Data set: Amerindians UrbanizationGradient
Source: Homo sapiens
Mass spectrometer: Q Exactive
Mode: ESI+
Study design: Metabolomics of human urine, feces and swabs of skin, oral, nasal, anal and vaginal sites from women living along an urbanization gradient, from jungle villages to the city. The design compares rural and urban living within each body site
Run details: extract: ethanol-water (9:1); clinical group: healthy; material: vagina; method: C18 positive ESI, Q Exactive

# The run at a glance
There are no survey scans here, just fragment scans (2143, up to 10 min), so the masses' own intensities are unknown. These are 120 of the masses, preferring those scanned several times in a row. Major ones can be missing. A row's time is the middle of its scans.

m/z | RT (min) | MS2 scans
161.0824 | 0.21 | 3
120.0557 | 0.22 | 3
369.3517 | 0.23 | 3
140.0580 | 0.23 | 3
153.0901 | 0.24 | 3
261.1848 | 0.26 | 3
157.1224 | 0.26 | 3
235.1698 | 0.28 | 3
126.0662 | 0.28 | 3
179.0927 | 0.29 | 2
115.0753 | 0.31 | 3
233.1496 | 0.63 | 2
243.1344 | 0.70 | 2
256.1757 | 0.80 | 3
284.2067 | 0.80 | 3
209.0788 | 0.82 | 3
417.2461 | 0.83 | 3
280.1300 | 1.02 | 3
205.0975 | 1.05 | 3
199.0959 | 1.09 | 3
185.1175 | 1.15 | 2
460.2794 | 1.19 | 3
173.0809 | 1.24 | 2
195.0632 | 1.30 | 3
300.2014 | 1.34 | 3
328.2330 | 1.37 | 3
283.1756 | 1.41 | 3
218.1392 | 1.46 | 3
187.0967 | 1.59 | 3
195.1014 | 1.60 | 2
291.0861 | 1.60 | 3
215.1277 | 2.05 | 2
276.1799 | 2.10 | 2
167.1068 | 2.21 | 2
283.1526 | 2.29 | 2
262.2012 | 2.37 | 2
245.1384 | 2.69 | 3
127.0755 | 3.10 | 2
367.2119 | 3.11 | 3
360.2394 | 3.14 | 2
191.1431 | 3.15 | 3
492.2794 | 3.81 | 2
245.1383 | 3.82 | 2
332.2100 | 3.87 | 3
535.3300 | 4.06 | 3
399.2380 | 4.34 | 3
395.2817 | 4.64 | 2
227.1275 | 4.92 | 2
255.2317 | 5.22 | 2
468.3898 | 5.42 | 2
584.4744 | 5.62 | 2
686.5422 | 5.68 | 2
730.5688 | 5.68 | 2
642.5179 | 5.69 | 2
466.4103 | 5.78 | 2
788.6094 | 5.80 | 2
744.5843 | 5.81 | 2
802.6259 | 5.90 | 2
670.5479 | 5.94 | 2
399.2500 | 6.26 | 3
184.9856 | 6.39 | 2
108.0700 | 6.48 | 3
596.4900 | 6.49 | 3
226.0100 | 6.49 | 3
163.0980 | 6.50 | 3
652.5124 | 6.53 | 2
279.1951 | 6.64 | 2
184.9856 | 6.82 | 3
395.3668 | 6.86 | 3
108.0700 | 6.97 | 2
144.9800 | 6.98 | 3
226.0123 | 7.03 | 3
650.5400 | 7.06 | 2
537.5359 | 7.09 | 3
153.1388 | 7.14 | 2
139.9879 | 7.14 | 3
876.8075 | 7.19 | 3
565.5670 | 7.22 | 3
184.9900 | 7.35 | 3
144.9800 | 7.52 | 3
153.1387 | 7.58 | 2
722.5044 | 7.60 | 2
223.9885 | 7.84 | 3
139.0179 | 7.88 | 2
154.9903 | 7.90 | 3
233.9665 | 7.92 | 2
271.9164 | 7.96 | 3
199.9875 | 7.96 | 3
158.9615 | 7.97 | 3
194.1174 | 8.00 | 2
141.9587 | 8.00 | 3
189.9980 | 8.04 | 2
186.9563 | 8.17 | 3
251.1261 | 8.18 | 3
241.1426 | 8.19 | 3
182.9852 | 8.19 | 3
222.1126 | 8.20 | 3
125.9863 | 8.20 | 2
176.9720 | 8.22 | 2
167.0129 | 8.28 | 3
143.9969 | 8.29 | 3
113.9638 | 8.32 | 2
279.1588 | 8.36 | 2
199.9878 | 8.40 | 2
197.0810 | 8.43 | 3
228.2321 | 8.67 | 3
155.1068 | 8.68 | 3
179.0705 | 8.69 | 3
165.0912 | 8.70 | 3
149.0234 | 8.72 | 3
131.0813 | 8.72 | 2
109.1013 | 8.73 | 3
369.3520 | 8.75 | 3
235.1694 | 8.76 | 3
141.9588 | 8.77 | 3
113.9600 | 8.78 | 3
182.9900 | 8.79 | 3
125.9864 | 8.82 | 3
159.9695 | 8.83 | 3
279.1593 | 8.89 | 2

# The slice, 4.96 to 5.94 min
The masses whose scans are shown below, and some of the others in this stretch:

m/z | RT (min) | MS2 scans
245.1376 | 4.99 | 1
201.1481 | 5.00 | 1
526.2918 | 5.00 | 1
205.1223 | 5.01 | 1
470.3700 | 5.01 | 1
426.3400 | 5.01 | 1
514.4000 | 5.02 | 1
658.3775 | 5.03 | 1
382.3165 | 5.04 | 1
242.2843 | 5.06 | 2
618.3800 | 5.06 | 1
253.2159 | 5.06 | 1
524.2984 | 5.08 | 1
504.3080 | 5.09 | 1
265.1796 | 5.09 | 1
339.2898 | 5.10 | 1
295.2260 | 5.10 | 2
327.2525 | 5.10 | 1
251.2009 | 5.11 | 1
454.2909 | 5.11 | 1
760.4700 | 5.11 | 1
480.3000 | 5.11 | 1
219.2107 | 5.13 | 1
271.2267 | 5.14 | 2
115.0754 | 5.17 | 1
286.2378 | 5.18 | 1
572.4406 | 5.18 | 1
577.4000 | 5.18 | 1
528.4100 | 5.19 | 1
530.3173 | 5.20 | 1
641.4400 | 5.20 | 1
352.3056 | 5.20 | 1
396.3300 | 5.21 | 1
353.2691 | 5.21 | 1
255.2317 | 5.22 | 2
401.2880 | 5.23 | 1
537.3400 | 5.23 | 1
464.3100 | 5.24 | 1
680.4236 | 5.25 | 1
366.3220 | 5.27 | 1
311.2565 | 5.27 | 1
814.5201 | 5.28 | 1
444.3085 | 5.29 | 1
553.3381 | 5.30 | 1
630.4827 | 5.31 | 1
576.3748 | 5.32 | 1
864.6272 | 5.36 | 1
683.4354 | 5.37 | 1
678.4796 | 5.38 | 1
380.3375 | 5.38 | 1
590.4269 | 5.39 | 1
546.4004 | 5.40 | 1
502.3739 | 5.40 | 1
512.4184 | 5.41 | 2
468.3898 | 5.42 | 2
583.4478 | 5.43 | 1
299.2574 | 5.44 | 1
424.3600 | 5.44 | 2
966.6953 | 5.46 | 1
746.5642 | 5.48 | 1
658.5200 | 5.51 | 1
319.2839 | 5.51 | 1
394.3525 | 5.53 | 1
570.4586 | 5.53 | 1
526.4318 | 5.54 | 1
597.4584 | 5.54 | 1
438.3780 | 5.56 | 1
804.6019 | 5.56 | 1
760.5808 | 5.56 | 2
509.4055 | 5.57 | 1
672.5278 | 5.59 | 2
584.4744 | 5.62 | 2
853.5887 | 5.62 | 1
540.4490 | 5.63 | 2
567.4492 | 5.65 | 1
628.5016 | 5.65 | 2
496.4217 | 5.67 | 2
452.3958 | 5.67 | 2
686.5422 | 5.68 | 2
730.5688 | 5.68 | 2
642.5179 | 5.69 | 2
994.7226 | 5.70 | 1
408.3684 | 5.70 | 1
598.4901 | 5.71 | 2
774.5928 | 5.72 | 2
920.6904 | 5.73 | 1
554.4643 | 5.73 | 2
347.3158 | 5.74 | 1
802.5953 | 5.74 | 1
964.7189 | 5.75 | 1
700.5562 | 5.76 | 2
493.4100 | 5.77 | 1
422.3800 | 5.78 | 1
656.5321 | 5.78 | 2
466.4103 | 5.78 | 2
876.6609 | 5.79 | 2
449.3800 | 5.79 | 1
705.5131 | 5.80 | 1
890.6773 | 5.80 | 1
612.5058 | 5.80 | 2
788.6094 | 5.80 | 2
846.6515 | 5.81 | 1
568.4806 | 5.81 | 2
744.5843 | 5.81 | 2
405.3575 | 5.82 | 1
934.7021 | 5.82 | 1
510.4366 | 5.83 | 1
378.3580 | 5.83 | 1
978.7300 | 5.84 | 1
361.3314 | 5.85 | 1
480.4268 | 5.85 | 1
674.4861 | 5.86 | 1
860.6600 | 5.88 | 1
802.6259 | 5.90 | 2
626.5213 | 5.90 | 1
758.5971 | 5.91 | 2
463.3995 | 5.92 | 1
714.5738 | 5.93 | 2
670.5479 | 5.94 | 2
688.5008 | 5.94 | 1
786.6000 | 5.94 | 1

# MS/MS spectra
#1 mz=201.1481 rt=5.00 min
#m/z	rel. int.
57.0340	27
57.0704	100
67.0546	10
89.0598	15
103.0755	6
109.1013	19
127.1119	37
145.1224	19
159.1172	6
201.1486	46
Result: Ion formula C11H21O3+; adduct and structure open.
Peak assignments: m/z 201.1486 precursor; m/z 145.1224 C8H17O2+ (C3H4O lost); m/z 127.1119 C8H15O+ (C3H6O2 lost); m/z 109.1013 C8H13+ (C3H8O3 lost); m/z 103.0755 C5H11O2+ (C6H10O lost); m/z 67.0546 C5H7+; m/z 57.0704 C4H9+; m/z 57.0340 C3H5O+

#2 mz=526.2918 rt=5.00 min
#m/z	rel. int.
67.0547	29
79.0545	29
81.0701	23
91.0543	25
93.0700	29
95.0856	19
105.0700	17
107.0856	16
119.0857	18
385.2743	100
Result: Level 3: LPE 22:6 | C27H44NO7P | [M+H]+.
Peak assignments: m/z 385.2743 C25H37O3+; m/z 119.0857 C9H11+; m/z 107.0856 C8H11+; m/z 105.0700 C8H9+; m/z 95.0856 C7H11+; m/z 93.0700 C7H9+; m/z 91.0543 C7H7+; m/z 81.0701 C6H9+; m/z 79.0545 C6H7+; m/z 67.0547 C5H7+

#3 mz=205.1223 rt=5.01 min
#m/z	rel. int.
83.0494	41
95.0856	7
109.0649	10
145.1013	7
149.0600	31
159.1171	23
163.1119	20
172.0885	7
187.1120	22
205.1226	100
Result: Ion formula C13H17O2+; adduct and structure open.
Peak assignments: m/z 205.1226 precursor; m/z 187.1120 C13H15O+ (H2O lost); m/z 172.0885 C12H12O+•; m/z 163.1119 C11H15O+ (C2H2O lost); m/z 159.1171 C12H15+ (CH2O2 lost); m/z 149.0600 C9H9O2+ (C4H8 lost); m/z 145.1013 C11H13+ (C2H4O2 lost); m/z 109.0649 C7H9O+ (C6H8O lost); m/z 95.0856 C7H11+; m/z 83.0494 C5H7O+

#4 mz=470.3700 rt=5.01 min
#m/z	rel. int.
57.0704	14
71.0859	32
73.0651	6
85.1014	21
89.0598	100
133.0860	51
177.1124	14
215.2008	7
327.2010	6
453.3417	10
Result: Tentatively CCCCCCCCCOCCOCCOCCOCCOCCOCCOCCO or a related isomer (C23H48O8, [M+NH4]+).
Peak assignments: m/z 453.3417 C23H49O8+ (NH3 lost); m/z 327.2010 C14H31O8+; m/z 215.2008 C13H27O2+; m/z 177.1124 C8H17O4+; m/z 133.0860 C6H13O3+; m/z 89.0598 C4H9O2+; m/z 85.1014 C6H13+; m/z 73.0651 C4H9O+; m/z 71.0859 C5H11+; m/z 57.0704 C4H9+
Ranked candidates for C23H48O8 [M+NH4]+: 41% CCCCCCCCCOCCOCCOCCOCCOCCOCCOCCO; 3% CCC(C)CCCCCOCCOCCOCCOCCOCCOCCOCCO (in silico); 3% CC(C)CCCCCCOCCOCCOCCOCCOCCOCCOCCO (in silico); 53% something else

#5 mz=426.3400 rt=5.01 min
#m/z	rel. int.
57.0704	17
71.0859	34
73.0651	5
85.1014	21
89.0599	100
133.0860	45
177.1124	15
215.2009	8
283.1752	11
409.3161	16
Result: Tentatively CCCCCCCCCOCCOCCOCCOCCOCCOCCO or a related isomer (C21H44O7, [M+NH4]+). Likely class: Organooxygen compounds.
Peak assignments: m/z 409.3161 C21H45O7+ (NH3 lost); m/z 283.1752 C12H27O7+; m/z 215.2009 C13H27O2+; m/z 177.1124 C8H17O4+; m/z 133.0860 C6H13O3+; m/z 89.0599 C4H9O2+; m/z 85.1014 C6H13+; m/z 73.0651 C4H9O+; m/z 71.0859 C5H11+; m/z 57.0704 C4H9+
Ranked candidates for C21H44O7 [M+NH4]+: 37% CCCCCCCCCOCCOCCOCCOCCOCCOCCO; 4% CC(C)CCCCCCOCCOCCOCCOCCOCCOCCO (in silico); 59% something else

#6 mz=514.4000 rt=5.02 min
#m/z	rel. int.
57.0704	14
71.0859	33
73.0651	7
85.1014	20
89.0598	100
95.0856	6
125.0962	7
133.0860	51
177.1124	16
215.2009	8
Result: Small ions: 95.0856 C7H11+, 89.0598 C4H9O2+, 85.1014 C6H13+, 73.0651 C4H9O+, 71.0859 C5H11+, 57.0704 C4H9+. No confident formula. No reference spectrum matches.

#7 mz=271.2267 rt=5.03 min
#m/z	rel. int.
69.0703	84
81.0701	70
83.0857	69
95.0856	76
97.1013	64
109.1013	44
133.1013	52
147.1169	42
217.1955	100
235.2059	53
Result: Level 3: related to the [M+H]+ ion of 16-hydroxypalmitic acid, O=C(O)CCCCCCCCCCCCCCCO, with -H2 (-2.0157 Da). Likely C16H30O3, observed as [M+H]+. Likely change: two fewer hydrogens (one more ring or double bond). Treat the relationship as a lead only.
Peak assignments: m/z 235.2059 C16H27O+ (2 H2O lost); m/z 217.1955 C16H25+ (3 H2O lost); m/z 147.1169 C11H15+; m/z 133.1013 C10H13+; m/z 109.1013 C8H13+; m/z 97.1013 C7H13+; m/z 95.0856 C7H11+; m/z 83.0857 C6H11+; m/z 81.0701 C6H9+; m/z 69.0703 C5H9+

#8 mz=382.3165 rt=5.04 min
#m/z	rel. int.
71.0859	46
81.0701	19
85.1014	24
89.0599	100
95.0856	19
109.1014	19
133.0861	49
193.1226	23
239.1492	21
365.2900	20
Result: Likely formula C19H40O6 ([M+NH4]+, ion C19H44NO6+).
Peak assignments: m/z 365.2900 C19H41O6+ (NH3 lost); m/z 239.1492 C10H23O6+; m/z 193.1226 C12H17O2+; m/z 133.0861 C6H13O3+; m/z 109.1014 C8H13+; m/z 95.0856 C7H11+; m/z 89.0599 C4H9O2+; m/z 85.1014 C6H13+; m/z 81.0701 C6H9+; m/z 71.0859 C5H11+

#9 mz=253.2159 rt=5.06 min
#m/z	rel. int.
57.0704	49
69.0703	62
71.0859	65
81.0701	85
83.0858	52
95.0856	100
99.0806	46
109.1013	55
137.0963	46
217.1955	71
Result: Elutes with scan 7, and together they fit one molecule, C16H30O3, as [M+H]+ there and [M+H-H2O]+ here. So this ion is probably C16H29O2+.
Peak assignments: m/z 217.1955 C16H25+ (2 H2O lost); m/z 137.0963 C9H13O+; m/z 109.1013 C8H13+; m/z 99.0806 C6H11O+; m/z 95.0856 C7H11+; m/z 83.0858 C6H11+; m/z 81.0701 C6H9+; m/z 71.0859 C5H11+; m/z 69.0703 C5H9+; m/z 57.0704 C4H9+

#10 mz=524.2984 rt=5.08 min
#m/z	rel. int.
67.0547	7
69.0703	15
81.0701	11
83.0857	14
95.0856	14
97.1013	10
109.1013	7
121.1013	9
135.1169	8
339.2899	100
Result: Ion formula C24H47NO9P+; adduct and structure open. Likely class: Glycerophospholipids.
Peak assignments: m/z 339.2899 C21H39O3+; m/z 135.1169 C10H15+; m/z 109.1013 C8H13+; m/z 97.1013 C7H13+; m/z 95.0856 C7H11+; m/z 83.0857 C6H11+; m/z 81.0701 C6H9+; m/z 69.0703 C5H9+; m/z 67.0547 C5H7+

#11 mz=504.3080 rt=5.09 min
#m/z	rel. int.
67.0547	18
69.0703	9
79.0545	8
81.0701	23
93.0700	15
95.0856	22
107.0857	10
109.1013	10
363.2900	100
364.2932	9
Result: Lipid: LPE 20:3 (C25H46NO7P, [M+H]+).
Peak assignments: m/z 363.2900 C23H39O3+; m/z 109.1013 C8H13+; m/z 107.0857 C8H11+; m/z 95.0856 C7H11+; m/z 93.0700 C7H9+; m/z 81.0701 C6H9+; m/z 79.0545 C6H7+; m/z 69.0703 C5H9+; m/z 67.0547 C5H7+

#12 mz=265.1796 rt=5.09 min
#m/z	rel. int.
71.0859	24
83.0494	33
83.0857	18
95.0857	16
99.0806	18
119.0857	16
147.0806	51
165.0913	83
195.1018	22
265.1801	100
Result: Ion formula C16H25O3+; adduct and structure open.
Peak assignments: m/z 265.1801 precursor; m/z 195.1018 C11H15O3+ (C5H10 lost); m/z 165.0913 C10H13O2+; m/z 147.0806 C10H11O+; m/z 119.0857 C9H11+; m/z 99.0806 C6H11O+; m/z 95.0857 C7H11+; m/z 83.0857 C6H11+; m/z 83.0494 C5H7O+; m/z 71.0859 C5H11+

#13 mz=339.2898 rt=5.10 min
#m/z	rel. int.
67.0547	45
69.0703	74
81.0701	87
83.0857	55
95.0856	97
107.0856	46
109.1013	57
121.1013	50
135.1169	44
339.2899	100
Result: Ion formula C21H39O3+; adduct and structure open. May be an in-source fragment.
Peak assignments: m/z 339.2899 precursor; m/z 135.1169 C10H15+; m/z 109.1013 C8H13+; m/z 107.0856 C8H11+; m/z 95.0856 C7H11+; m/z 83.0857 C6H11+; m/z 81.0701 C6H9+; m/z 69.0703 C5H9+; m/z 67.0547 C5H7+

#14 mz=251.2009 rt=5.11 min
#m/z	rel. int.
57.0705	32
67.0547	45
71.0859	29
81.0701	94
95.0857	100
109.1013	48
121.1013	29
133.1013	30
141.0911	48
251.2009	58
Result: Ion formula C16H27O2+; adduct and structure open.
Peak assignments: m/z 251.2009 precursor; m/z 141.0911 C8H13O2+; m/z 133.1013 C10H13+; m/z 109.1013 C8H13+; m/z 95.0857 C7H11+; m/z 81.0701 C6H9+; m/z 71.0859 C5H11+; m/z 67.0547 C5H7+; m/z 57.0705 C4H9+

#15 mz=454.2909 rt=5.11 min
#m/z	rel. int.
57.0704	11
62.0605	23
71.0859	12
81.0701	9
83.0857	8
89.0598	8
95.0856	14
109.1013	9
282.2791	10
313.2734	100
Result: [M+H]+ of LPE 16:0, C21H44NO7P (rule-based lipid annotation). Branching and the place of the chain on the backbone are not determined.
Peak assignments: m/z 313.2734 C19H37O3+; m/z 282.2791 C18H36NO+; m/z 109.1013 C8H13+; m/z 95.0856 C7H11+; m/z 89.0598 C4H9O2+; m/z 83.0857 C6H11+; m/z 81.0701 C6H9+; m/z 71.0859 C5H11+; m/z 62.0605 C2H8NO+; m/z 57.0704 C4H9+

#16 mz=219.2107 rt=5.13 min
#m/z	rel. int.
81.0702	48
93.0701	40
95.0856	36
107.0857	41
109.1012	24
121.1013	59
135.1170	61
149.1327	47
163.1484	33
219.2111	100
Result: Ion formula C16H27+; adduct and structure open.
Peak assignments: m/z 219.2111 precursor; m/z 163.1484 C12H19+ (C4H8 lost); m/z 149.1327 C11H17+ (C5H10 lost); m/z 135.1170 C10H15+ (C6H12 lost); m/z 109.1012 C8H13+; m/z 107.0857 C8H11+; m/z 95.0856 C7H11+; m/z 93.0701 C7H9+; m/z 81.0702 C6H9+

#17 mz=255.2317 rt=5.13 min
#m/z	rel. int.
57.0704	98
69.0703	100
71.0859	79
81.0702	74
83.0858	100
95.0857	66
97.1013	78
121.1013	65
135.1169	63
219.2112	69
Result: Ion formula C16H31O2+; adduct and structure open.
Peak assignments: m/z 219.2112 C16H27+ (2 H2O lost); m/z 135.1169 C10H15+; m/z 97.1013 C7H13+; m/z 95.0857 C7H11+; m/z 83.0858 C6H11+; m/z 81.0702 C6H9+; m/z 71.0859 C5H11+; m/z 69.0703 C5H9+; m/z 57.0704 C4H9+

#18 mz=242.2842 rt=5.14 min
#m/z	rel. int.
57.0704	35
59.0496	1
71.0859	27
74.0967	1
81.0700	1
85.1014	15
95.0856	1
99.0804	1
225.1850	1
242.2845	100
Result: Ion formula C16H36N+; adduct and structure open.
Peak assignments: m/z 242.2845 precursor; m/z 85.1014 C6H13+; m/z 71.0859 C5H11+; m/z 57.0704 C4H9+

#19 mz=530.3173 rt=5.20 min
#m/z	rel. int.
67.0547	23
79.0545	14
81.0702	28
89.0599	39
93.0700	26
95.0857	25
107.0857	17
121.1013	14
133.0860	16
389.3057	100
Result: Small ions: 107.0857 C8H11+, 95.0857 C7H11+, 93.0700 C7H9+, 89.0599 C4H9O2+, 81.0702 C6H9+, 79.0545 C6H7+, 67.0547 C5H7+. Formula candidates: C27H48NO7S+, score 0.19. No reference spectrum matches.

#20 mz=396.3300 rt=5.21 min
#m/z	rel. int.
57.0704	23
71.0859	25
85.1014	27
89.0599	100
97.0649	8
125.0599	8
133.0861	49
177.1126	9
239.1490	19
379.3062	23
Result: Tentatively 2-[2-[2-[2-(2-decoxyethoxy)ethoxy]ethoxy]ethoxy]ethanol, CCCCCCCCCCOCCOCCOCCOCCOCCO or a related isomer (C20H42O6, [M+NH4]+).
Peak assignments: m/z 379.3062 C20H43O6+ (NH3 lost); m/z 239.1490 C10H23O6+; m/z 177.1126 C8H17O4+; m/z 133.0861 C6H13O3+; m/z 125.0599 C7H9O2+; m/z 97.0649 C6H9O+; m/z 89.0599 C4H9O2+; m/z 85.1014 C6H13+; m/z 71.0859 C5H11+; m/z 57.0704 C4H9+

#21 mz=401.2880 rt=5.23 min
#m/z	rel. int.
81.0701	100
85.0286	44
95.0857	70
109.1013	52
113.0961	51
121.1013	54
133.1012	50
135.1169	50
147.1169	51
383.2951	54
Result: Elutes with scan 20, and the two masses fit one molecule, C20H42O6, as [M+NH4]+ there and [M+Na]+ here. Without that clue: Small ions: 147.1169 C11H15+, 135.1169 C10H15+, 133.1012 C10H13+, 109.1013 C8H13+, 95.0857 C7H11+, 85.0286 C4H5O2+, 81.0701 C6H9+. No confident formula. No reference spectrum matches.

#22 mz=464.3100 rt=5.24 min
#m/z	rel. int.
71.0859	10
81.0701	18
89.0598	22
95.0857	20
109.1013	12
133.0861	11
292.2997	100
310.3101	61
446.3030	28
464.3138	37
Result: Small ions: 109.1013 C8H13+, 95.0857 C7H11+, 89.0598 C4H9O2+, 81.0701 C6H9+, 71.0859 C5H11+. Formula candidates: C25H42N3O5+, score 0.40. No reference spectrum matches.

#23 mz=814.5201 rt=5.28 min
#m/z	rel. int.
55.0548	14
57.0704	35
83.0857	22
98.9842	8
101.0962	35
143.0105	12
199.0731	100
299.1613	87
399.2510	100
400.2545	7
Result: [2M+NH4]+ of C18H39O7P; best candidate, uncertain: Tri(butoxyethyl)phosphate, CCCCOCCOP(=O)(OCCOCCCC)OCCOCCCC. Another ion of the same compound would help confirm this.
Peak assignments: m/z 399.2510 C18H40O7P+; m/z 299.1613 C12H28O6P+; m/z 199.0731 C6H16O5P+; m/z 143.0105 C2H8O5P+; m/z 101.0962 C6H13O+; m/z 98.9842 H4O4P+; m/z 83.0857 C6H11+; m/z 57.0704 C4H9+; m/z 55.0548 C4H7+

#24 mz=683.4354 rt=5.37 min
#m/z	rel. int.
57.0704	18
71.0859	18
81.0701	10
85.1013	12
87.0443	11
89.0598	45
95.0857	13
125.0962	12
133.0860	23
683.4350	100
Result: Ion formula probably C35H64NaO11+. Another ion of the same compound would help confirm this.
Peak assignments: m/z 683.4350 precursor; m/z 133.0860 C6H13O3+; m/z 95.0857 C7H11+; m/z 89.0598 C4H9O2+; m/z 87.0443 C4H7O2+; m/z 85.1013 C6H13+; m/z 81.0701 C6H9+; m/z 71.0859 C5H11+; m/z 57.0704 C4H9+

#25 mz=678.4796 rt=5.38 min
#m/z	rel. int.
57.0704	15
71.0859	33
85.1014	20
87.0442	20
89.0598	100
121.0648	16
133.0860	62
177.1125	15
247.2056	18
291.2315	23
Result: Tentatively CCCCCCCCCc1ccc(OCCOCCOCCOCCOCCOCCOCCOCCOCCOCCO)cc1 or a related isomer (C35H64O11, [M+NH4]+).
Peak assignments: m/z 291.2315 C19H31O2+; m/z 247.2056 C17H27O+; m/z 177.1125 C8H17O4+; m/z 133.0860 C6H13O3+; m/z 121.0648 C8H9O+; m/z 89.0598 C4H9O2+; m/z 87.0442 C4H7O2+; m/z 85.1014 C6H13+; m/z 71.0859 C5H11+; m/z 57.0704 C4H9+
Ranked candidates for C35H64O11 [M+NH4]+: 17% CCCCCCCCCc1ccc(OCCOCCOCCOCCOCCOCCOCCOCCOCCOCCO)cc1; 14% CCCCCCC(C)(C)c1ccc(OCCOCCOCCOCCOCCOCCOCCOCCOCCOCCO)cc1; 6% CC(C)CC(C)CC(C)c1ccc(OCCOCCOCCOCCOCCOCCOCCOCCOCCOCCO)cc1; 63% something else

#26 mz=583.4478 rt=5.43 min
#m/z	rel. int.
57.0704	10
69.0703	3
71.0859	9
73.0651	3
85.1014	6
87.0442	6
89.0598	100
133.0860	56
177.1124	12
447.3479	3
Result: Small ions: 89.0598 C4H9O2+, 87.0442 C4H7O2+, 85.1014 C6H13+, 71.0859 C5H11+, 57.0704 C4H9+. No confident formula. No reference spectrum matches.

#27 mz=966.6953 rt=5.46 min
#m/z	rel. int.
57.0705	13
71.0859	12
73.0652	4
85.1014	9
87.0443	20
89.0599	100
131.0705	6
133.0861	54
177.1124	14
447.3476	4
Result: Tentatively CCCCCCCCCCCCCOCCOCCOCCOCCOCCOCCOCCOCCOCCOCCOCCOCCOCCOCCOCCOCCOCCO or a related isomer (C47H96O18, [M+NH4]+).
Peak assignments: m/z 177.1124 C8H17O4+; m/z 133.0861 C6H13O3+; m/z 131.0705 C6H11O3+; m/z 89.0599 C4H9O2+; m/z 87.0443 C4H7O2+; m/z 85.1014 C6H13+; m/z 73.0652 C4H9O+; m/z 71.0859 C5H11+; m/z 57.0705 C4H9+
Ranked candidates for C47H96O18 [M+NH4]+: 28% CCCCCCCCCCCCCOCCOCCOCCOCCOCCOCCOCCOCCOCCOCCOCCOCCOCCOCCOCCOCCOCCO; 15% CC(C)CCCCCCCCCCOCCOCCOCCOCCOCCOCCOCCOCCOCCOCCOCCOCCOCCOCCOCCOCCOCCO; 57% something else

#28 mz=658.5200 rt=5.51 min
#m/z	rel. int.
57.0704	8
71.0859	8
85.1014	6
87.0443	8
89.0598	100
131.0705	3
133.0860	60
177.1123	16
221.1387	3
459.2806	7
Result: Small ions: 89.0598 C4H9O2+, 87.0443 C4H7O2+, 85.1014 C6H13+, 71.0859 C5H11+, 57.0704 C4H9+. No confident formula. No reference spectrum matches.

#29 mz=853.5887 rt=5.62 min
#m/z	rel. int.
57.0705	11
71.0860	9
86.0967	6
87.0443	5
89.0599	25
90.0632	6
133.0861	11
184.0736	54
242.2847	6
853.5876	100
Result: Small ions: 89.0599 C4H9O2+, 87.0443 C4H7O2+, 86.0967 C5H12N+, 71.0860 C5H11+, 57.0705 C4H9+. No confident formula. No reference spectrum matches.

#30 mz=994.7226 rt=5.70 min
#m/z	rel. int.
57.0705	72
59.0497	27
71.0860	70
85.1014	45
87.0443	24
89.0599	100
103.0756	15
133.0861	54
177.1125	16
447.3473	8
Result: Likely formula C49H100O18 ([M+NH4]+, ion C49H104NO18+).
Peak assignments: m/z 447.3473 C28H47O4+; m/z 177.1125 C8H17O4+; m/z 133.0861 C6H13O3+; m/z 103.0756 C5H11O2+; m/z 89.0599 C4H9O2+; m/z 87.0443 C4H7O2+; m/z 85.1014 C6H13+; m/z 71.0860 C5H11+; m/z 59.0497 C3H7O+; m/z 57.0705 C4H9+
Ranked candidates for C49H100O18 [M+NH4]+: 44% CCCCCCCCCCCCCCCOCCOCCOCCOCCOCCOCCOCCOCCOCCOCCOCCOCCOCCOCCOCCOCCOCCO; 56% something else

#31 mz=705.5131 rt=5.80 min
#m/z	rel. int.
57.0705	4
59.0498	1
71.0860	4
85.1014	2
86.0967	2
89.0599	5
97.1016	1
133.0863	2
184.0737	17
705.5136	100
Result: Small ions: 133.0863 C6H13O3+, 97.1016 C7H13+, 89.0599 C4H9O2+, 86.0967 C5H12N+, 85.1014 C6H13+, 71.0860 C5H11+, 59.0498 C3H7O+, 57.0705 C4H9+. No confident formula. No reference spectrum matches.

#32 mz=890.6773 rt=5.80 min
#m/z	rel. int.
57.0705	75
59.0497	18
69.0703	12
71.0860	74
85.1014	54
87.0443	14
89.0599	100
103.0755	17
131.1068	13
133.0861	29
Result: Tentatively CCCCCCCCCCCCCCCCCOCCOCCOCCOCCOCCOCCOCCOCCOCCOCCOCCOCCOCCOCCO or a related isomer (C45H92O15, [M+NH4]+).
Peak assignments: m/z 133.0861 C6H13O3+; m/z 131.1068 C7H15O2+; m/z 103.0755 C5H11O2+; m/z 89.0599 C4H9O2+; m/z 87.0443 C4H7O2+; m/z 85.1014 C6H13+; m/z 71.0860 C5H11+; m/z 69.0703 C5H9+; m/z 59.0497 C3H7O+; m/z 57.0705 C4H9+

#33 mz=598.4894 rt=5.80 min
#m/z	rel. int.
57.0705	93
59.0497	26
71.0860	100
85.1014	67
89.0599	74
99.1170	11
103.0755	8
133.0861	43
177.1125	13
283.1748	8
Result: Tentatively CCCCCCCCCCCCCCCOCCOCCOCCOCCOCCOCCOCCOCCO or a related isomer (C31H64O9, [M+NH4]+).
Peak assignments: m/z 283.1748 C12H27O7+; m/z 103.0755 C5H11O2+; m/z 99.1170 C7H15+; m/z 85.1014 C6H13+; m/z 71.0860 C5H11+; m/z 59.0497 C3H7O+; m/z 57.0705 C4H9+

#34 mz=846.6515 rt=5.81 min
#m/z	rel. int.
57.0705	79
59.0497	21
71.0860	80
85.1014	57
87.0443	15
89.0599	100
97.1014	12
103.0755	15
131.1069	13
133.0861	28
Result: Likely formula C43H88O14 ([M+NH4]+, ion C43H92NO14+). Likely class: Organooxygen compounds.
Peak assignments: m/z 133.0861 C6H13O3+; m/z 131.1069 C7H15O2+; m/z 103.0755 C5H11O2+; m/z 97.1014 C7H13+; m/z 89.0599 C4H9O2+; m/z 87.0443 C4H7O2+; m/z 85.1014 C6H13+; m/z 71.0860 C5H11+; m/z 59.0497 C3H7O+; m/z 57.0705 C4H9+

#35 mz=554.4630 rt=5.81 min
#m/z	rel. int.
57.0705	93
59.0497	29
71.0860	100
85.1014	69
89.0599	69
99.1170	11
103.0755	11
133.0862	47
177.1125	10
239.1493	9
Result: Tentatively CCCCCCCCCCCCCCCOCCOCCOCCOCCOCCOCCOCCO or a related isomer (C29H60O8, [M+NH4]+). Likely class: Organooxygen compounds.
Peak assignments: m/z 239.1493 C10H23O6+; m/z 103.0755 C5H11O2+; m/z 99.1170 C7H15+; m/z 85.1014 C6H13+; m/z 71.0860 C5H11+; m/z 59.0497 C3H7O+; m/z 57.0705 C4H9+

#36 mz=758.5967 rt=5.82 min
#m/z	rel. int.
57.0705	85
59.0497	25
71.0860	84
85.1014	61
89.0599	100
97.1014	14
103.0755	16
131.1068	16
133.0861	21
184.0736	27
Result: Likely formula C39H80O12 ([M+NH4]+, ion C39H84NO12+). A better scan would help confirm this.
Peak assignments: m/z 133.0861 C6H13O3+; m/z 131.1068 C7H15O2+; m/z 103.0755 C5H11O2+; m/z 97.1014 C7H13+; m/z 89.0599 C4H9O2+; m/z 85.1014 C6H13+; m/z 71.0860 C5H11+; m/z 59.0497 C3H7O+; m/z 57.0705 C4H9+
Ranked candidates for C39H80O12 [M+NH4]+: 6% CCCCCCCCCCCCOCC(C)OCC(C)OCC(C)OCC(C)OCC(C)OCCOCCOCCOCCOCCOCCO; 5% CCCCCCCCCCCCCOCC(C)OCC(C)OCC(C)OCC(C)OCCOCCOCCOCCOCCOCCOCCO (in silico); 3% CCCCCCCCCCCCCCCCCOCCOCCOCCOCCOCCOCCOCCOCCOCCOCCOCCO; 86% something else

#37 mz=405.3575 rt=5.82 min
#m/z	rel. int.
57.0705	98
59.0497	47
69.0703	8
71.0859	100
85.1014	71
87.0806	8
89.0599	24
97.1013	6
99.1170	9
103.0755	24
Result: Likely formula C23H48O5 ([M+H]+, ion C23H49O5+).
Peak assignments: m/z 103.0755 C5H11O2+; m/z 99.1170 C7H15+; m/z 97.1013 C7H13+; m/z 87.0806 C5H11O+; m/z 85.1014 C6H13+; m/z 71.0859 C5H11+; m/z 69.0703 C5H9+; m/z 59.0497 C3H7O+; m/z 57.0705 C4H9+

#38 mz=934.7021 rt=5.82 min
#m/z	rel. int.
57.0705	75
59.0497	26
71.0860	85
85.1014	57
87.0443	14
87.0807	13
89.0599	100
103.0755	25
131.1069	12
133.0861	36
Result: Likely formula C47H96O16 ([M+NH4]+, ion C47H100NO16+). Likely class: Organooxygen compounds.
Peak assignments: m/z 133.0861 C6H13O3+; m/z 131.1069 C7H15O2+; m/z 103.0755 C5H11O2+; m/z 89.0599 C4H9O2+; m/z 87.0807 C5H11O+; m/z 87.0443 C4H7O2+; m/z 85.1014 C6H13+; m/z 71.0860 C5H11+; m/z 59.0497 C3H7O+; m/z 57.0705 C4H9+

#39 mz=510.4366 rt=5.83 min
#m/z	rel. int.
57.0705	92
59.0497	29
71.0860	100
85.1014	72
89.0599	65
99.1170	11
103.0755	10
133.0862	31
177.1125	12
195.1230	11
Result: Tentatively CCCCCCCCCCCCCCCOCCOCCOCCOCCOCCOCCO or a related isomer (C27H56O7, [M+NH4]+).
Peak assignments: m/z 195.1230 C8H19O5+; m/z 103.0755 C5H11O2+; m/z 99.1170 C7H15+; m/z 85.1014 C6H13+; m/z 71.0860 C5H11+; m/z 59.0497 C3H7O+; m/z 57.0705 C4H9+
Ranked candidates for C27H56O7 [M+NH4]+: 36% CCCCCCCCCCCCCCCOCCOCCOCCOCCOCCOCCO; 5% CCCCCCCCCCCCOCCOCCOCCOCCOCCOCCOC(C)C; 59% something else

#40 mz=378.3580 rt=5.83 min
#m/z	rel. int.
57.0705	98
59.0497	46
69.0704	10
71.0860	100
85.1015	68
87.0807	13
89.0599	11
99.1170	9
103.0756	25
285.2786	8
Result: Tentatively 1-[1-(1-dodecoxypropan-2-yloxy)propan-2-yloxy]propan-2-ol, CCCCCCCCCCCCOCC(C)OCC(C)OCC(C)O or a related isomer (C21H44O4, [M+NH4]+).
Peak assignments: m/z 285.2786 C18H37O2+; m/z 103.0756 C5H11O2+; m/z 99.1170 C7H15+; m/z 87.0807 C5H11O+; m/z 85.1015 C6H13+; m/z 71.0860 C5H11+; m/z 69.0704 C5H9+; m/z 59.0497 C3H7O+; m/z 57.0705 C4H9+

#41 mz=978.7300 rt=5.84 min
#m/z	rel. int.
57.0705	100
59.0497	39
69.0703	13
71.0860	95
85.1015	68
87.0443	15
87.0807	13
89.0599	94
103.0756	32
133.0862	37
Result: Likely formula C49H100O17 ([M+NH4]+, ion C49H104NO17+).
Peak assignments: m/z 133.0862 C6H13O3+; m/z 103.0756 C5H11O2+; m/z 89.0599 C4H9O2+; m/z 87.0807 C5H11O+; m/z 87.0443 C4H7O2+; m/z 85.1015 C6H13+; m/z 71.0860 C5H11+; m/z 69.0703 C5H9+; m/z 59.0497 C3H7O+; m/z 57.0705 C4H9+

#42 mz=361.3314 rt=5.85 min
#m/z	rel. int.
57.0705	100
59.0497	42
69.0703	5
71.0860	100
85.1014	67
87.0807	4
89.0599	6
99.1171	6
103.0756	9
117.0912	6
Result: Elutes with scan 40, and the two masses fit one molecule, C21H44O4, as [M+NH4]+ there and [M+H]+ here. Tentatively 1-[1-(1-dodecoxypropan-2-yloxy)propan-2-yloxy]propan-2-ol, CCCCCCCCCCCCOCC(C)OCC(C)OCC(C)O or a related isomer (C21H44O4, [M+H]+).
Peak assignments: m/z 117.0912 C6H13O2+; m/z 103.0756 C5H11O2+; m/z 99.1171 C7H15+; m/z 87.0807 C5H11O+; m/z 85.1014 C6H13+; m/z 71.0860 C5H11+; m/z 69.0703 C5H9+; m/z 59.0497 C3H7O+; m/z 57.0705 C4H9+

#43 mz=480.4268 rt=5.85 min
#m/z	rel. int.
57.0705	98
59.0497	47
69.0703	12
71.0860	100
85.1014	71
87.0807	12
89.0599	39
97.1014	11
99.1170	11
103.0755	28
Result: Tentatively CCCCCCCCCCCCCOCC(C)OCC(C)OCC(C)OCCOCCO or a related isomer (C26H54O6, [M+NH4]+).
Peak assignments: m/z 103.0755 C5H11O2+; m/z 99.1170 C7H15+; m/z 97.1014 C7H13+; m/z 87.0807 C5H11O+; m/z 85.1014 C6H13+; m/z 71.0860 C5H11+; m/z 69.0703 C5H9+; m/z 59.0497 C3H7O+; m/z 57.0705 C4H9+
Ranked candidates for C26H54O6 [M+NH4]+: 35% CCCCCCCCCCCCCOCC(C)OCC(C)OCC(C)OCCOCCO; 5% CCCCCCCCCCCCCCOCC(C)OCC(C)OCCOCCOCCO; 60% something else

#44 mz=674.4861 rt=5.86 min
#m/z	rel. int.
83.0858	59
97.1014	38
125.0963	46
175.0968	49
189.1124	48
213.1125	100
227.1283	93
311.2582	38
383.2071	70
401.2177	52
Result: Ion formula probably C36H68NO10+.
Peak assignments: m/z 401.2177 C20H33O8+; m/z 311.2582 C19H35O3+; m/z 227.1283 C12H19O4+; m/z 213.1125 C11H17O4+; m/z 189.1124 C9H17O4+; m/z 175.0968 C8H15O4+; m/z 97.1014 C7H13+; m/z 83.0858 C6H11+

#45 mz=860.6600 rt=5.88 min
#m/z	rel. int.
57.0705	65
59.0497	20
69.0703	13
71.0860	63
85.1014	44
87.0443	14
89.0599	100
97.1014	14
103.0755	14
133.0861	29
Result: Ion formula probably C44H92NO14+. The selected precursor is its M+2 isotope peak.

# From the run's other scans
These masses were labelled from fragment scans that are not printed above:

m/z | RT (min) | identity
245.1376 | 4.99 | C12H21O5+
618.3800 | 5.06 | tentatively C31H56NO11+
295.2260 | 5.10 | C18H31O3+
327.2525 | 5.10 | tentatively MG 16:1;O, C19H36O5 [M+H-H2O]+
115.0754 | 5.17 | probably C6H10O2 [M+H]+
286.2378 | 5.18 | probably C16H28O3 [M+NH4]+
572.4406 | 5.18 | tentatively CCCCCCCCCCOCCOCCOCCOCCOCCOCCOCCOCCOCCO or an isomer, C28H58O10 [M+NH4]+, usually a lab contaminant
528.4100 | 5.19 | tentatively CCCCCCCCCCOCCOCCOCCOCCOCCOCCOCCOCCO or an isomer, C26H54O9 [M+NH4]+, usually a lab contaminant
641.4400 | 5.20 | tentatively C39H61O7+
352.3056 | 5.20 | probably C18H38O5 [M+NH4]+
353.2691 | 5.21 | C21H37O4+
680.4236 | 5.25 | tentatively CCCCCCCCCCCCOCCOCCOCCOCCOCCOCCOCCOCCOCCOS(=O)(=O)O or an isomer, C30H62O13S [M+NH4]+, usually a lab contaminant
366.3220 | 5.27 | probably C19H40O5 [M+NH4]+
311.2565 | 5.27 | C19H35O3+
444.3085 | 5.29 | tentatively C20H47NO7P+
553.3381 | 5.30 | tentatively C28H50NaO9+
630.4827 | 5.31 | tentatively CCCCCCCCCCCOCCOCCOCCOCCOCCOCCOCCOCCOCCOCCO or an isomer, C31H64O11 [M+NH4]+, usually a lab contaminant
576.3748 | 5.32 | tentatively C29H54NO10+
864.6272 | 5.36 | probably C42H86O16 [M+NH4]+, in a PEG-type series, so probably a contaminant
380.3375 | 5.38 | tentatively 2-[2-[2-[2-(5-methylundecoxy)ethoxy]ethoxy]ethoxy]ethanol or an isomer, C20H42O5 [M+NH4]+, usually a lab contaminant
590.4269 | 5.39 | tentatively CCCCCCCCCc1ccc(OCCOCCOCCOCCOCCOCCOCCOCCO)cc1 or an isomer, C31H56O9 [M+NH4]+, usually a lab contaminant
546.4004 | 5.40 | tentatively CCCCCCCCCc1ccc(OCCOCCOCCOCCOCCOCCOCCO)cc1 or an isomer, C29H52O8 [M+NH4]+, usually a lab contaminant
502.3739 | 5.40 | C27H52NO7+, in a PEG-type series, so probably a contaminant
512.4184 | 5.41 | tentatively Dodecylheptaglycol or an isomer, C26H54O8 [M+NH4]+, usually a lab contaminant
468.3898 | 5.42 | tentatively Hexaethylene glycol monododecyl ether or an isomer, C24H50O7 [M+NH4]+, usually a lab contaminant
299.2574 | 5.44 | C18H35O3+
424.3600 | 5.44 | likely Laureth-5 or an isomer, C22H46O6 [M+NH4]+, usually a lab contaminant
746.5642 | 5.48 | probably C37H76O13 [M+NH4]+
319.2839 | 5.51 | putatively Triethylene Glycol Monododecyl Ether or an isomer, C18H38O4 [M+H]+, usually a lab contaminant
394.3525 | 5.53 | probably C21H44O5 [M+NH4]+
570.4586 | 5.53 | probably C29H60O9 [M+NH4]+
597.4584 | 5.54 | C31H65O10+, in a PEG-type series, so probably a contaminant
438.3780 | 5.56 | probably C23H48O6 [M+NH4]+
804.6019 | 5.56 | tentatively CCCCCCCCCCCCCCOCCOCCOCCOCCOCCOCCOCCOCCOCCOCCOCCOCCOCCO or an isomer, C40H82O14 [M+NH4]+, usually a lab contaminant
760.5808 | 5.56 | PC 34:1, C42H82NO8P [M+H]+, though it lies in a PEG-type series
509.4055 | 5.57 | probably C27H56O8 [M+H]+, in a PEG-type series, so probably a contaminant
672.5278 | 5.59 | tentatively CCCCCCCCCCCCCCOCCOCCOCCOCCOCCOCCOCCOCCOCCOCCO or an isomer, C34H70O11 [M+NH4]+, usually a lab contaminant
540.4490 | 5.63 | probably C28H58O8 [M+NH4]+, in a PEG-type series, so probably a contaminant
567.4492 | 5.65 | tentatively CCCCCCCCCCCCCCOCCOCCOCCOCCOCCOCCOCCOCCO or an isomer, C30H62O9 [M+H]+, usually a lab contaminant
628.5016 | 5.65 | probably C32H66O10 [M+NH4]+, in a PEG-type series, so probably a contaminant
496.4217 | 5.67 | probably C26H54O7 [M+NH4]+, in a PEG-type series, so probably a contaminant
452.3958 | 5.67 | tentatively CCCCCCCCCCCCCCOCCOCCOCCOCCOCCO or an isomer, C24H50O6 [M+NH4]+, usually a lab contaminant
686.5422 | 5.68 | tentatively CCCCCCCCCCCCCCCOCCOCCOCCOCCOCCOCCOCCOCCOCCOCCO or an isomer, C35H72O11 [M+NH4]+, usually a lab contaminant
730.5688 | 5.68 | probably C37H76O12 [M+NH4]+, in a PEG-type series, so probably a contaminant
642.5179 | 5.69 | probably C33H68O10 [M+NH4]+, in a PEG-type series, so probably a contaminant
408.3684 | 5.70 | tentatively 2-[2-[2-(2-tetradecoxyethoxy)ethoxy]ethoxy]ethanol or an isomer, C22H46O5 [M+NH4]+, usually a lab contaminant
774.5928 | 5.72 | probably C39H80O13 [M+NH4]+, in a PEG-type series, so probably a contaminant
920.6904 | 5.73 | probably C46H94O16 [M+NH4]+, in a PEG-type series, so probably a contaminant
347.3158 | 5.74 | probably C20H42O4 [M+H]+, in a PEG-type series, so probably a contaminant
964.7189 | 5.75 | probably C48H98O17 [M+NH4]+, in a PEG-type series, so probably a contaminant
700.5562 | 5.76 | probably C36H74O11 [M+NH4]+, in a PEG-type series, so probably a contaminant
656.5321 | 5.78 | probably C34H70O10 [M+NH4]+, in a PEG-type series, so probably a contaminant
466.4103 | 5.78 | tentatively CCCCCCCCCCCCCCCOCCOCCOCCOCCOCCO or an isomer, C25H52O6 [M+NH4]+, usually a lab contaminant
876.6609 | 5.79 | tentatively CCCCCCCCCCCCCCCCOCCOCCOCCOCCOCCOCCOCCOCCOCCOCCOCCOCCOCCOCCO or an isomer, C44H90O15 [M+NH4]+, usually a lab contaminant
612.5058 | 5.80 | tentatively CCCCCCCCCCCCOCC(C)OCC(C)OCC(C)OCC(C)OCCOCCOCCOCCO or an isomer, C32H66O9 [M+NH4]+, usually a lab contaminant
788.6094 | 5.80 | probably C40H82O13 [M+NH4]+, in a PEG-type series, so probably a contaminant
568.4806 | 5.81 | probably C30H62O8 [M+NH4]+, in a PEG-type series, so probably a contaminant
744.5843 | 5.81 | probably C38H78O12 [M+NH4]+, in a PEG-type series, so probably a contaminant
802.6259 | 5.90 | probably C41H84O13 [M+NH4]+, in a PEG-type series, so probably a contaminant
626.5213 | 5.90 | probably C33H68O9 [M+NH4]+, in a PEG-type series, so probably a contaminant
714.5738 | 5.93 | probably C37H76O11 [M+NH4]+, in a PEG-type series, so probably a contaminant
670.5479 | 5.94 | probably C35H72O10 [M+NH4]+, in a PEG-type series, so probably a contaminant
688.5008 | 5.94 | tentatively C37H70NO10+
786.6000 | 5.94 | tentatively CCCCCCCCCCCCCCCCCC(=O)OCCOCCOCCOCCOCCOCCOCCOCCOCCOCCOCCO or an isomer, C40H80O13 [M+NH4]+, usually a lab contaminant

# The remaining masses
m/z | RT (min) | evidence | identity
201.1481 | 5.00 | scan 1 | C11H21O3+
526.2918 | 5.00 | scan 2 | LPE 22:6, C27H44NO7P [M+H]+
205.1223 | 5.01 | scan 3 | C13H17O2+
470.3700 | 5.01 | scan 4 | tentatively CCCCCCCCCOCCOCCOCCOCCOCCOCCOCCO or an isomer, C23H48O8 [M+NH4]+, usually a lab contaminant
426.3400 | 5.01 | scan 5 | tentatively CCCCCCCCCOCCOCCOCCOCCOCCOCCO or an isomer, C21H44O7 [M+NH4]+, usually a lab contaminant
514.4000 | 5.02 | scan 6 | unlabelled
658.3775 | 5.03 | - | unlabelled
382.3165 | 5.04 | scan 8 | probably C19H40O6 [M+NH4]+
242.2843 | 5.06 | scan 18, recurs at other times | C16H36N+ (perhaps background, or a peak's tail)
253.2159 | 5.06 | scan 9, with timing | probably [M+H-H2O]+ of the molecule that gives 271.2267 (C16H30O3)
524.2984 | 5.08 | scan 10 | C24H47NO9P+
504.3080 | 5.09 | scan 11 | LPE 20:3, C25H46NO7P [M+H]+
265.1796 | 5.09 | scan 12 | C16H25O3+
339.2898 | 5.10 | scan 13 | C21H39O3+
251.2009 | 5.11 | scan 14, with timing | probably [M+H-H2O]+ of the molecule that gives 286.2378 (C16H28O3)
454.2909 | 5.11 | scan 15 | LPE 16:0, C21H44NO7P [M+H]+
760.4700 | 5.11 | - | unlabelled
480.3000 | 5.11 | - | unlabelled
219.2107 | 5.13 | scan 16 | C16H27+
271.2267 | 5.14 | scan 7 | probably C16H30O3 [M+H]+
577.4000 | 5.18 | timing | probably [M+Na]+ of the molecule that gives 572.4406 (tentatively CCCCCCCCCCOCCOCCOCCOCCOCCOCCOCCOCCOCCO or an isomer), usually a lab contaminant
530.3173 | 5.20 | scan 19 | unlabelled
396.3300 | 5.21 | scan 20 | tentatively 2-[2-[2-[2-(2-decoxyethoxy)ethoxy]ethoxy]ethoxy]ethanol or an isomer, C20H42O6 [M+NH4]+, usually a lab contaminant
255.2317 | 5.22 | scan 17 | C16H31O2+
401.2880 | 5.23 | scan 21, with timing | probably [M+Na]+ of the molecule that gives 396.3300 (C20H42O6), usually a lab contaminant
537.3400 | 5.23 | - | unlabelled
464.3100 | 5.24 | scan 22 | unlabelled
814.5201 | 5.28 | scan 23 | tentatively Tri(butoxyethyl)phosphate, C18H39O7P [2M+NH4]+, usually a lab contaminant
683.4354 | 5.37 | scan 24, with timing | probably [M+Na]+ of the molecule that gives 678.4796 (C35H64O11), usually a lab contaminant
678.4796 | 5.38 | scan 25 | tentatively CCCCCCCCCc1ccc(OCCOCCOCCOCCOCCOCCOCCOCCOCCOCCO)cc1 or an isomer, C35H64O11 [M+NH4]+, usually a lab contaminant
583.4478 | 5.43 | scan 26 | unlabelled
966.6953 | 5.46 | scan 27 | tentatively CCCCCCCCCCCCCOCCOCCOCCOCCOCCOCCOCCOCCOCCOCCOCCOCCOCCOCCOCCOCCOCCO or an isomer, C47H96O18 [M+NH4]+, usually a lab contaminant
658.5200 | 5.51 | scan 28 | unlabelled
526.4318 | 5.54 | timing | probably [M+NH4]+ of the molecule that gives 509.4055 (C27H56O8), in a PEG-type series, so probably a contaminant
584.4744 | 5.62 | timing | probably [M+NH4]+ of the molecule that gives 567.4492 (tentatively CCCCCCCCCCCCCCOCCOCCOCCOCCOCCOCCOCCOCCO or an isomer), usually a lab contaminant
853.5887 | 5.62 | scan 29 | unlabelled
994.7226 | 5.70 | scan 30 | probably C49H100O18 [M+NH4]+, in a PEG-type series, so probably a contaminant
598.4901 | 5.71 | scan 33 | tentatively CCCCCCCCCCCCCCCOCCOCCOCCOCCOCCOCCOCCOCCO or an isomer, C31H64O9 [M+NH4]+, usually a lab contaminant
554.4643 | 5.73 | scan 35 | tentatively CCCCCCCCCCCCCCCOCCOCCOCCOCCOCCOCCOCCO or an isomer, C29H60O8 [M+NH4]+, usually a lab contaminant
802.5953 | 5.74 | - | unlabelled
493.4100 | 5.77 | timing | probably [M+H]+ of the molecule that gives 510.4366 (tentatively CCCCCCCCCCCCCCCOCCOCCOCCOCCOCCOCCO or an isomer), usually a lab contaminant
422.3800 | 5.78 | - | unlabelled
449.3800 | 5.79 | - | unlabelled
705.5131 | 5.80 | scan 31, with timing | probably [M+Na]+ of the molecule that gives 700.5562 (C36H74O11), in a PEG-type series, so probably a contaminant
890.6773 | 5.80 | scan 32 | tentatively CCCCCCCCCCCCCCCCCOCCOCCOCCOCCOCCOCCOCCOCCOCCOCCOCCOCCOCCOCCO or an isomer, C45H92O15 [M+NH4]+, usually a lab contaminant
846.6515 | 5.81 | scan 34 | probably C43H88O14 [M+NH4]+, in a PEG-type series, so probably a contaminant
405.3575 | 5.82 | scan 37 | probably C23H48O5 [M+H]+
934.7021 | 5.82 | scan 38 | probably C47H96O16 [M+NH4]+, in a PEG-type series, so probably a contaminant
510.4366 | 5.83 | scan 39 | tentatively CCCCCCCCCCCCCCCOCCOCCOCCOCCOCCOCCO or an isomer, C27H56O7 [M+NH4]+, usually a lab contaminant
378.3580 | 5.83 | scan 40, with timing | probably [M+NH4]+ of the molecule that gives 361.3314 (C21H44O4), usually a lab contaminant
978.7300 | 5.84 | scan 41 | probably C49H100O17 [M+NH4]+, in a PEG-type series, so probably a contaminant
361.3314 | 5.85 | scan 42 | tentatively 1-[1-(1-dodecoxypropan-2-yloxy)propan-2-yloxy]propan-2-ol or an isomer, C21H44O4 [M+H]+, usually a lab contaminant
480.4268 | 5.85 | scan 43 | tentatively CCCCCCCCCCCCCOCC(C)OCC(C)OCC(C)OCCOCCO or an isomer, C26H54O6 [M+NH4]+, usually a lab contaminant
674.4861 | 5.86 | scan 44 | tentatively C36H68NO10+
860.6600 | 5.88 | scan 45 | perhaps an isotope peak of C44H92NO14+
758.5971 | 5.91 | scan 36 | probably C39H80O12 [M+NH4]+, in a PEG-type series, so probably a contaminant
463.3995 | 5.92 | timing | probably [M+H]+ of the molecule that gives 480.4268 (tentatively CCCCCCCCCCCCCOCC(C)OCC(C)OCC(C)OCCOCCO or an isomer), usually a lab contaminant

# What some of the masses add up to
- At 5.14 min, 2 masses probably come from one molecule, C16H30O3: 271.2267 [M+H]+ and 253.2159 [M+H-H2O]+.
- At 5.18 min, 2 masses probably come from one molecule, C16H28O3: 286.2378 [M+NH4]+ and 251.2009 [M+H-H2O]+.
- At 5.18 min, 2 masses probably come from one molecule, tentatively CCCCCCCCCCOCCOCCOCCOCCOCCOCCOCCOCCOCCO or an isomer (C28H58O10), usually a lab contaminant: 572.4406 [M+NH4]+ and 577.4000 [M+Na]+.
- At 5.21 min, 2 masses probably come from one molecule, tentatively 2-[2-[2-[2-(2-decoxyethoxy)ethoxy]ethoxy]ethoxy]ethanol or an isomer (C20H42O6), usually a lab contaminant: 396.3300 [M+NH4]+ and 401.2880 [M+Na]+.
- At 5.38 min, 2 masses probably come from one molecule, tentatively CCCCCCCCCc1ccc(OCCOCCOCCOCCOCCOCCOCCOCCOCCOCCO)cc1 or an isomer (C35H64O11), usually a lab contaminant: 678.4796 [M+NH4]+ and 683.4354 [M+Na]+.
- At 5.57 min, 2 masses probably come from one molecule, C27H56O8, in a PEG-type series, so probably a contaminant: 509.4055 [M+H]+ and 526.4318 [M+NH4]+.
- At 5.65 min, 2 masses probably come from one molecule, tentatively CCCCCCCCCCCCCCOCCOCCOCCOCCOCCOCCOCCOCCO or an isomer (C30H62O9), usually a lab contaminant: 567.4492 [M+H]+ and 584.4744 [M+NH4]+.
- At 5.76 min, 2 masses probably come from one molecule, C36H74O11, in a PEG-type series, so probably a contaminant: 700.5562 [M+NH4]+ and 705.5131 [M+Na]+.
- At 5.83 min, 2 masses probably come from one molecule, tentatively CCCCCCCCCCCCCCCOCCOCCOCCOCCOCCOCCO or an isomer (C27H56O7), usually a lab contaminant: 510.4366 [M+NH4]+ and 493.4100 [M+H]+.
- At 5.85 min, 2 masses probably come from one molecule, tentatively 1-[1-(1-dodecoxypropan-2-yloxy)propan-2-yloxy]propan-2-ol or an isomer (C21H44O4), usually a lab contaminant: 361.3314 [M+H]+ and 378.3580 [M+NH4]+.
- At 5.85 min, 2 masses probably come from one molecule, tentatively CCCCCCCCCCCCCOCC(C)OCC(C)OCC(C)OCCOCCO or an isomer (C26H54O6), usually a lab contaminant: 480.4268 [M+NH4]+ and 463.3995 [M+H]+.